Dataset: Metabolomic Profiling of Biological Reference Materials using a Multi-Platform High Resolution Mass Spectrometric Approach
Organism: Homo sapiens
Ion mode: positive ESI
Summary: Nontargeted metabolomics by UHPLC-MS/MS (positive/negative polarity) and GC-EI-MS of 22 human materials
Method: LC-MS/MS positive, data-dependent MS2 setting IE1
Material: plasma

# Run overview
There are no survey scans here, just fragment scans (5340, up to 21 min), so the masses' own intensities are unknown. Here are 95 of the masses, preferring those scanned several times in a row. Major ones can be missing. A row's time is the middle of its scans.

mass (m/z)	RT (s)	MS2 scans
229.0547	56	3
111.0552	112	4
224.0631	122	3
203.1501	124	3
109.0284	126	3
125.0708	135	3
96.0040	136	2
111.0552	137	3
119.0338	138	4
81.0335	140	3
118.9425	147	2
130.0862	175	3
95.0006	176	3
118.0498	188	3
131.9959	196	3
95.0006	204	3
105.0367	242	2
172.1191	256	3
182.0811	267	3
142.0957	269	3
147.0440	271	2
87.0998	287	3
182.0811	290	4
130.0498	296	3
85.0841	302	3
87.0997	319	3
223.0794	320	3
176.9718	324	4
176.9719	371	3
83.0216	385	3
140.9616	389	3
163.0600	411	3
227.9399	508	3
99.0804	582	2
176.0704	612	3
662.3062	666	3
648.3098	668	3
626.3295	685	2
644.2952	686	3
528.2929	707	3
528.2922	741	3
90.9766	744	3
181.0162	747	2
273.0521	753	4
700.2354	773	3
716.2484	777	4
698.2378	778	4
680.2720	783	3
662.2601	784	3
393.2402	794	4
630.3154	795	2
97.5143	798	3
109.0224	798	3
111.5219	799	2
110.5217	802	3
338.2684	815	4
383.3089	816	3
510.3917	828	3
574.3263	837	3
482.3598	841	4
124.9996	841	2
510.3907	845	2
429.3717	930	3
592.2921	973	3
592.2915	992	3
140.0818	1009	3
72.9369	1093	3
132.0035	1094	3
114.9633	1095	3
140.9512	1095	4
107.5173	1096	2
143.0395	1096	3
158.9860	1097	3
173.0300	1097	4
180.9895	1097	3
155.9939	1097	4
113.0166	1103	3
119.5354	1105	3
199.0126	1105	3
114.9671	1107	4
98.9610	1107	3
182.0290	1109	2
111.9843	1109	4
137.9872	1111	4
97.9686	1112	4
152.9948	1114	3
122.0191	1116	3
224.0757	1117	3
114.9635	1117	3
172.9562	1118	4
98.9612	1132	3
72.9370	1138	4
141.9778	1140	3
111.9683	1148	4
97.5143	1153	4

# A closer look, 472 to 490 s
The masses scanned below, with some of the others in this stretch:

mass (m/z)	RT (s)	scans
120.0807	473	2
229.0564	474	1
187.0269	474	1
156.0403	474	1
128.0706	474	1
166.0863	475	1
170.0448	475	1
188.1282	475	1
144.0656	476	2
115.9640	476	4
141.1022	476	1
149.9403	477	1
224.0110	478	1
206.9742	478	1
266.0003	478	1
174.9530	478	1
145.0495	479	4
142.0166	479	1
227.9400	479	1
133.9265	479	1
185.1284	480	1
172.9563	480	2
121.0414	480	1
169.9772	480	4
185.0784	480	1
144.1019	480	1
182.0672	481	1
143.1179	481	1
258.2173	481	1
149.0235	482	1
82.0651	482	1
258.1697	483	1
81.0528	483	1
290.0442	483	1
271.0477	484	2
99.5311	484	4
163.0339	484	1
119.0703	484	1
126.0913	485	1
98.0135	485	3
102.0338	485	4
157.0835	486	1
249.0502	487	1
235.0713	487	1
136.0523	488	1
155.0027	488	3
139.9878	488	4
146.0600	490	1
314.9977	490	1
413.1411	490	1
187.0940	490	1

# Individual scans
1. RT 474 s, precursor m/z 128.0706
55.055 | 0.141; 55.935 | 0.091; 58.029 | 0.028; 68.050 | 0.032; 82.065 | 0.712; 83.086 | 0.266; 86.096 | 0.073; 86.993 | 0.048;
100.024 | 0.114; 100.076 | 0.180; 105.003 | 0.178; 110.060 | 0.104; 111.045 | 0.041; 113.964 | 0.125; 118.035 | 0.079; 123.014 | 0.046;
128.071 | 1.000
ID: Composition C6H10NO2+; not identified further. Class: Carboxylic acids and derivatives.
Peak formulas, by exact mass: 128.071 precursor; 111.045 C6H7O2+ (NH3 lost); 110.060 C6H8NO+ (H2O lost); 100.076 C5H10NO+ (CO lost); 82.065 C5H8N+ (CH2O2 lost); 68.050 C4H6N+ (C2H4O2 lost); 55.055 C4H7+ (C2H3NO2 lost)

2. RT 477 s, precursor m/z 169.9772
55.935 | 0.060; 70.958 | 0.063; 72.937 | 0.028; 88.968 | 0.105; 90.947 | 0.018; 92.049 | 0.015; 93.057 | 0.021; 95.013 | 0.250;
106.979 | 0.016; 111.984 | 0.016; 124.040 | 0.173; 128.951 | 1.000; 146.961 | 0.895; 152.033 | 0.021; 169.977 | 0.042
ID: Likely inorganic or metal-containing ion.

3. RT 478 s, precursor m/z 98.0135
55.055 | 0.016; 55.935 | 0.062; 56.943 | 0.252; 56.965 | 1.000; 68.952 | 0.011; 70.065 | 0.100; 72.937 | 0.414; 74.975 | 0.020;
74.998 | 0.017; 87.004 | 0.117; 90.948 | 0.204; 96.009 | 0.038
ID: Likely inorganic or metal-containing ion.

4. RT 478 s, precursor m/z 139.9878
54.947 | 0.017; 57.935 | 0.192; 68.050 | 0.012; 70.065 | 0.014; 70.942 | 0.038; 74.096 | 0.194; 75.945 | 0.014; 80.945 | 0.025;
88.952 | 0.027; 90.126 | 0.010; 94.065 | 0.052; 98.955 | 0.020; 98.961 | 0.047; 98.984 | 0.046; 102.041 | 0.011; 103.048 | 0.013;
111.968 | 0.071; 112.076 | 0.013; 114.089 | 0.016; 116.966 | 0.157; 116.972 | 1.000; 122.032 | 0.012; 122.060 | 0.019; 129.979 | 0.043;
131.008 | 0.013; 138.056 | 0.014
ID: Likely inorganic or metal-containing ion.

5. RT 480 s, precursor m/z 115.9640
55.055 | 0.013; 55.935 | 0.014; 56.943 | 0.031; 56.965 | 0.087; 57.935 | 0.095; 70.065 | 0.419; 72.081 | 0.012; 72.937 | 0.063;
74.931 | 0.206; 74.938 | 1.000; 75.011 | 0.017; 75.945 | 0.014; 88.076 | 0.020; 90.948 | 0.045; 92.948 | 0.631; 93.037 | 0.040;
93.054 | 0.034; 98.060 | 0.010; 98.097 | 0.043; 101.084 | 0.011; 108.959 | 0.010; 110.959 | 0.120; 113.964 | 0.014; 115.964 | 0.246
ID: Likely inorganic or metal-containing ion.

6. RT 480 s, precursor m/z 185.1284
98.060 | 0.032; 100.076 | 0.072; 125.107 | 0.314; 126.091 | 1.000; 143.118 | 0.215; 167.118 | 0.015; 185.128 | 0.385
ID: Composition C9H17N2O2+; not identified further. Class: Pyrrolidines.
Peak formulas, by exact mass: 185.128 precursor; 143.118 C7H15N2O+ (C2H2O lost); 126.091 C7H12NO+ (C2H5NO lost); 125.107 C7H13N2+ (C2H4O2 lost); 100.076 C5H10NO+ (C4H7NO lost)

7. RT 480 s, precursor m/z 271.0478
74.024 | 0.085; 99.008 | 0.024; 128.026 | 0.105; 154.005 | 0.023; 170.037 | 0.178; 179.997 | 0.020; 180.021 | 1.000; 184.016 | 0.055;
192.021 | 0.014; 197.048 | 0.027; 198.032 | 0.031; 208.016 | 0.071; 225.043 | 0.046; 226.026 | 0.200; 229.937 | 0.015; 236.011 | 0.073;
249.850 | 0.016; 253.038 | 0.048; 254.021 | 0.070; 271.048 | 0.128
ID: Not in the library, but it fragments like Formylkynurenine (NC(CC(=O)c1ccccc1NC=O)C(=O)O) offset by +33.9610 = +Cl -H. Likely C11H11ClN2O4, observed as [M+H]+. Reads as a chlorinated form. Treat the relationship as a lead only.
Peak formulas, by exact mass: 271.048 precursor; 254.021 C11H9ClNO4+ (NH3 lost); 236.011 C11H7ClNO3+ (H2O + NH3 lost); 226.026 C10H9ClNO3+ (CH3NO lost); 225.043 C10H10ClN2O2+ (CH2O2 lost); 208.016 C10H7ClNO2+ (CH5NO2 lost); 198.032 C9H9ClNO2+ (C2H3NO2 lost); 197.048 C9H10ClN2O+ (C2H2O3 lost); 184.016 C8H7ClNO2+ (C3H5NO2 lost); 180.021 C9H7ClNO+ (C2H5NO3 lost); 170.037 C8H9ClNO+ (C3H3NO3 lost); 154.005 C7H5ClNO+ (C4H7NO3 lost); 128.026 C6H7ClN+ (C5H5NO4 lost); 99.008 C4H3O3+ (C7H9ClN2O lost); 74.024 C2H4NO2+ (C9H8ClNO2 lost)

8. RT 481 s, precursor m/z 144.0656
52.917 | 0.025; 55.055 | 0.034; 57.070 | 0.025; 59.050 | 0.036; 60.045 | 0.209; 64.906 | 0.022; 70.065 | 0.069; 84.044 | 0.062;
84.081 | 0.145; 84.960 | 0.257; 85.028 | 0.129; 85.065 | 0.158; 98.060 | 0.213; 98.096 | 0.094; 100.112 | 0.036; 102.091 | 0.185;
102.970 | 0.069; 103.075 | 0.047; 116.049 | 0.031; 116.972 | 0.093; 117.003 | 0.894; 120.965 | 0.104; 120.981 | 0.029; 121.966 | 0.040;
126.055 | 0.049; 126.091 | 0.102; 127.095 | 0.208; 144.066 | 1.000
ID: Composition C6H10NO3+; not identified further. A better scan would help confirm this.

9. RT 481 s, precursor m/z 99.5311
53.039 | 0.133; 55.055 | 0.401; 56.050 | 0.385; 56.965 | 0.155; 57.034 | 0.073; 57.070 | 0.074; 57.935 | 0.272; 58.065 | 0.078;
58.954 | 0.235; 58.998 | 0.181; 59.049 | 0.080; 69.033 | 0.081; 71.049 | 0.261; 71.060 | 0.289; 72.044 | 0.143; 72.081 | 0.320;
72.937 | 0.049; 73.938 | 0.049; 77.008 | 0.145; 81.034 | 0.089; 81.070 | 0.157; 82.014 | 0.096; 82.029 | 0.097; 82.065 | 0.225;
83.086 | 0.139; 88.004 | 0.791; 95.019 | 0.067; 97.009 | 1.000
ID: Unassigned.

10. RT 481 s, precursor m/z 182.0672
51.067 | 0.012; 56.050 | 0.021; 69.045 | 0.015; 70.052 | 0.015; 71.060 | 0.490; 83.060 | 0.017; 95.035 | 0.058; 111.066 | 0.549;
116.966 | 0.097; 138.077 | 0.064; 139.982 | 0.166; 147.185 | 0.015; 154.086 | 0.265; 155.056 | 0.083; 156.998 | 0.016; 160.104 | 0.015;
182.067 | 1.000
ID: Ion C6H8N5O2+, likely [M+H]+ of C6H7N5O2; structure open.
Structure candidates for C6H7N5O2 [M+H]+, most likely first: CN(C)c1nc2nonc2[nH]c1=O (in silico) 0.14; none of these 0.86
Peak formulas, by exact mass: 182.067 precursor; 155.056 C5H7N4O2+ (HCN lost); 138.077 C5H8N5+ (CO2 lost); 111.066 C4H7N4+ (C2HNO2 lost); 71.060 C3H7N2+ (C3HN3O2 lost)

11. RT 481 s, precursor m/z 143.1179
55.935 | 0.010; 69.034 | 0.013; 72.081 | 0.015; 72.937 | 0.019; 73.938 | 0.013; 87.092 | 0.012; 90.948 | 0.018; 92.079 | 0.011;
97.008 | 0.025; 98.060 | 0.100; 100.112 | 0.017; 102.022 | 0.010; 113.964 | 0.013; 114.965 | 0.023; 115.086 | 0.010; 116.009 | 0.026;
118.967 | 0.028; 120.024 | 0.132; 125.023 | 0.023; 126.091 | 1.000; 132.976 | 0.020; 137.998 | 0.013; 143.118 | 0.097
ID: Composition C7H15N2O+; not identified further.
Structure candidates for C7H14N2O [M+H]+, most likely first: N-(3-aminopropyl)-2-methylprop-2-enamide, C=C(C)C(=O)NCCCN 0.08; N-(3-aminopropyl)cyclopropanecarboxamide, NCCCNC(=O)C1CC1 0.06; none of these 0.86
Peak formulas, by exact mass: 143.118 precursor; 126.091 C7H12NO+ (NH3 lost); 98.060 C5H8NO+ (C2H7N lost)

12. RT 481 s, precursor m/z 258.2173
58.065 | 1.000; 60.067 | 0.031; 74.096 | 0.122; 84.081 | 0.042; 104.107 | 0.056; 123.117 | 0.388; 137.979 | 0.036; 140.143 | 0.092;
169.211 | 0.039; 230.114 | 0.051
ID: Ranked ion formulas (unconfirmed): C13H28N3O2+, score 0.80. Top candidate: [M+H]+ of C13H27N3O2. Under C13H28N3O2+: fragments: 140.143 C9H18N+, 123.117 C9H15+, 104.107 C5H14NO+, 84.081 C5H10N+, 74.096 C4H12N+, 58.065 C3H8N+.

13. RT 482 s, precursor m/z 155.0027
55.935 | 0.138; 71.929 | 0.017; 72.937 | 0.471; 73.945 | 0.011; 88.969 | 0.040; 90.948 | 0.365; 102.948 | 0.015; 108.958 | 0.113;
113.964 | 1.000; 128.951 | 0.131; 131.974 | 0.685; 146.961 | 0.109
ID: Likely inorganic or metal-containing ion.

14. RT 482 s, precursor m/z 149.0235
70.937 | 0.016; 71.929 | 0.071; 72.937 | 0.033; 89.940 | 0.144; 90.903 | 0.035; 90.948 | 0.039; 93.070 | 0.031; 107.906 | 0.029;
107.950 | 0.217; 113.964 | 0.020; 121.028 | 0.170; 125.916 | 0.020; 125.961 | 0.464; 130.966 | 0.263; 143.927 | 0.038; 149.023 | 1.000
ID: Likely inorganic or metal-containing ion.

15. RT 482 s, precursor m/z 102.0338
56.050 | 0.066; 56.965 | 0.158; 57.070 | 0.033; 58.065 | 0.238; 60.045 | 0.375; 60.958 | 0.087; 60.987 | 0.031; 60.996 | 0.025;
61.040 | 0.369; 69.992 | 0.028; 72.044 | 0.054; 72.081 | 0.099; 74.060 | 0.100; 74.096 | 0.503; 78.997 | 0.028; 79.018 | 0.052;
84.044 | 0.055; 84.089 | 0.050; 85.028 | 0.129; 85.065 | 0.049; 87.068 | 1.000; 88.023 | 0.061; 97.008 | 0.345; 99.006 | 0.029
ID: Not annotated.

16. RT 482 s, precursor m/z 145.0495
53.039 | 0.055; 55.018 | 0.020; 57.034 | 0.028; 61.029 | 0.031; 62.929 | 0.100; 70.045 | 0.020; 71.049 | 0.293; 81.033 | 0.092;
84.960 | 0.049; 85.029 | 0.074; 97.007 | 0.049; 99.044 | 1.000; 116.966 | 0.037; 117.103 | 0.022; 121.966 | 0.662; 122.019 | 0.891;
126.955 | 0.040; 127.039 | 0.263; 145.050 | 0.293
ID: Composition C6H9O4+; not identified further.

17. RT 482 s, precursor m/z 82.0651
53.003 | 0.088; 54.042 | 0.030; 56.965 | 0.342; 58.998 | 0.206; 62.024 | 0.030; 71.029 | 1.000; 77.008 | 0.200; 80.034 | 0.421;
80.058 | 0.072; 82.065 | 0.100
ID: Composition C5H8N+; not identified further. This ion alone may not settle the call. Some main peaks are unassigned, so the spectrum may be mixed.

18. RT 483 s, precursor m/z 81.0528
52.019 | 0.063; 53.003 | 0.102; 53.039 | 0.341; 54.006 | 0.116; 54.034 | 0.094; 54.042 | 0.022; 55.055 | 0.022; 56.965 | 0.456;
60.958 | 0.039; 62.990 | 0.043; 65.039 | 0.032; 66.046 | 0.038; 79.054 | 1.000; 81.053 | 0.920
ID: No confident match or formula.

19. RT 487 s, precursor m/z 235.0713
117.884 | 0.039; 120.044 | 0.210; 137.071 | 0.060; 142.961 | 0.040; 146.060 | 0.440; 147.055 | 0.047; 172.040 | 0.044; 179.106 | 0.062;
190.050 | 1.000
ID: Composition C11H11N2O4+; not identified further.
Structure candidates, most likely first: 2-[(2-aminobenzoyl)amino]butanedioic acid, Nc1ccccc1C(=O)NC(CC(=O)O)C(=O)O as [M+H-H2O]+ 0.14; O=C(O)CC1NC(=O)c2ccccc2NC1=O as [M+H]+ 0.03; none of these 0.83
Peak formulas, by exact mass: 190.050 C10H8NO3+ (CH3NO lost); 172.040 C10H6NO2+ (CH5NO2 lost); 147.055 C8H7N2O+ (C3H4O3 lost); 146.060 C9H8NO+ (C2H3NO3 lost); 137.071 C7H9N2O+ (C4H2O3 lost); 120.044 C7H6NO+ (C4H5NO3 lost)

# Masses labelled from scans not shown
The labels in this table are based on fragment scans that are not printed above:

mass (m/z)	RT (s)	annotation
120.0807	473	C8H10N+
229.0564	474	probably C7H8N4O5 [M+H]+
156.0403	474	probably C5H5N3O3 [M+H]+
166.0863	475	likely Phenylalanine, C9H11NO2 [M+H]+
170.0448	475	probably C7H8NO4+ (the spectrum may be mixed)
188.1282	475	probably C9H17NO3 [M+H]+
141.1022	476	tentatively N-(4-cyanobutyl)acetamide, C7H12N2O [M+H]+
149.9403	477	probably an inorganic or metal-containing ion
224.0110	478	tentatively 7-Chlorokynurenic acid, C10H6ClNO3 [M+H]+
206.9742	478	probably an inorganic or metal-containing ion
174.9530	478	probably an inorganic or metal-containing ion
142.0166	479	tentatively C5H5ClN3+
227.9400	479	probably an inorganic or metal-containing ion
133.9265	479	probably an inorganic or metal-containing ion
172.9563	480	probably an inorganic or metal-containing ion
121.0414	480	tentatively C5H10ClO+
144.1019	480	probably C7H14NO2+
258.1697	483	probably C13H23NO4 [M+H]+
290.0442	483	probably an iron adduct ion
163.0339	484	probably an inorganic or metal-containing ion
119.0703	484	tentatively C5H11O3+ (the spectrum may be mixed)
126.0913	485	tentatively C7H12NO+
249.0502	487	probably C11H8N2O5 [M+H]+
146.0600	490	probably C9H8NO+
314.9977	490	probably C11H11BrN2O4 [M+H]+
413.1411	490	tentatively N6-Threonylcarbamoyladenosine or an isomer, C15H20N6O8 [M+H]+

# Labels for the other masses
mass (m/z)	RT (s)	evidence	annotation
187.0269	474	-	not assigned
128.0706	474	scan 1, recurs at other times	C6H10NO2+ (perhaps background, or a peak's tail)
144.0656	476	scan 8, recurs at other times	probably C6H10NO3+ (perhaps background, or a peak's tail)
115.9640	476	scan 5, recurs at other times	probably an inorganic or metal-containing ion (perhaps background, or a peak's tail)
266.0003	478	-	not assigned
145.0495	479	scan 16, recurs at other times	probably C6H9O4+ (perhaps background, or a peak's tail)
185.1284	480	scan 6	C9H17N2O2+
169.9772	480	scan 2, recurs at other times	probably an inorganic or metal-containing ion (perhaps background, or a peak's tail)
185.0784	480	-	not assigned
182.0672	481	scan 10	probably C6H7N5O2 [M+H]+
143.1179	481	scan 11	C7H15N2O+
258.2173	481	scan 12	not assigned
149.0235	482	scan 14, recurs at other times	probably an inorganic or metal-containing ion (perhaps background, or a peak's tail)
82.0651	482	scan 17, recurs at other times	probably C5H8N+ (the spectrum may be mixed) (perhaps background, or a peak's tail)
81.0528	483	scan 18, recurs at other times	not assigned (perhaps background, or a peak's tail)
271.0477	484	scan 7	probably C11H11ClN2O4 [M+H]+
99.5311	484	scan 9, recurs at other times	not assigned (perhaps background, or a peak's tail)
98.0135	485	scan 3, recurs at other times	probably an inorganic or metal-containing ion (perhaps background, or a peak's tail)
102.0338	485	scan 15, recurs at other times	not assigned (perhaps background, or a peak's tail)
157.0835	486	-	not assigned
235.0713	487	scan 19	C11H11N2O4+
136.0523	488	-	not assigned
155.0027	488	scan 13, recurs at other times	probably an inorganic or metal-containing ion (perhaps background, or a peak's tail)
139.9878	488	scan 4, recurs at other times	probably an inorganic or metal-containing ion (perhaps background, or a peak's tail)
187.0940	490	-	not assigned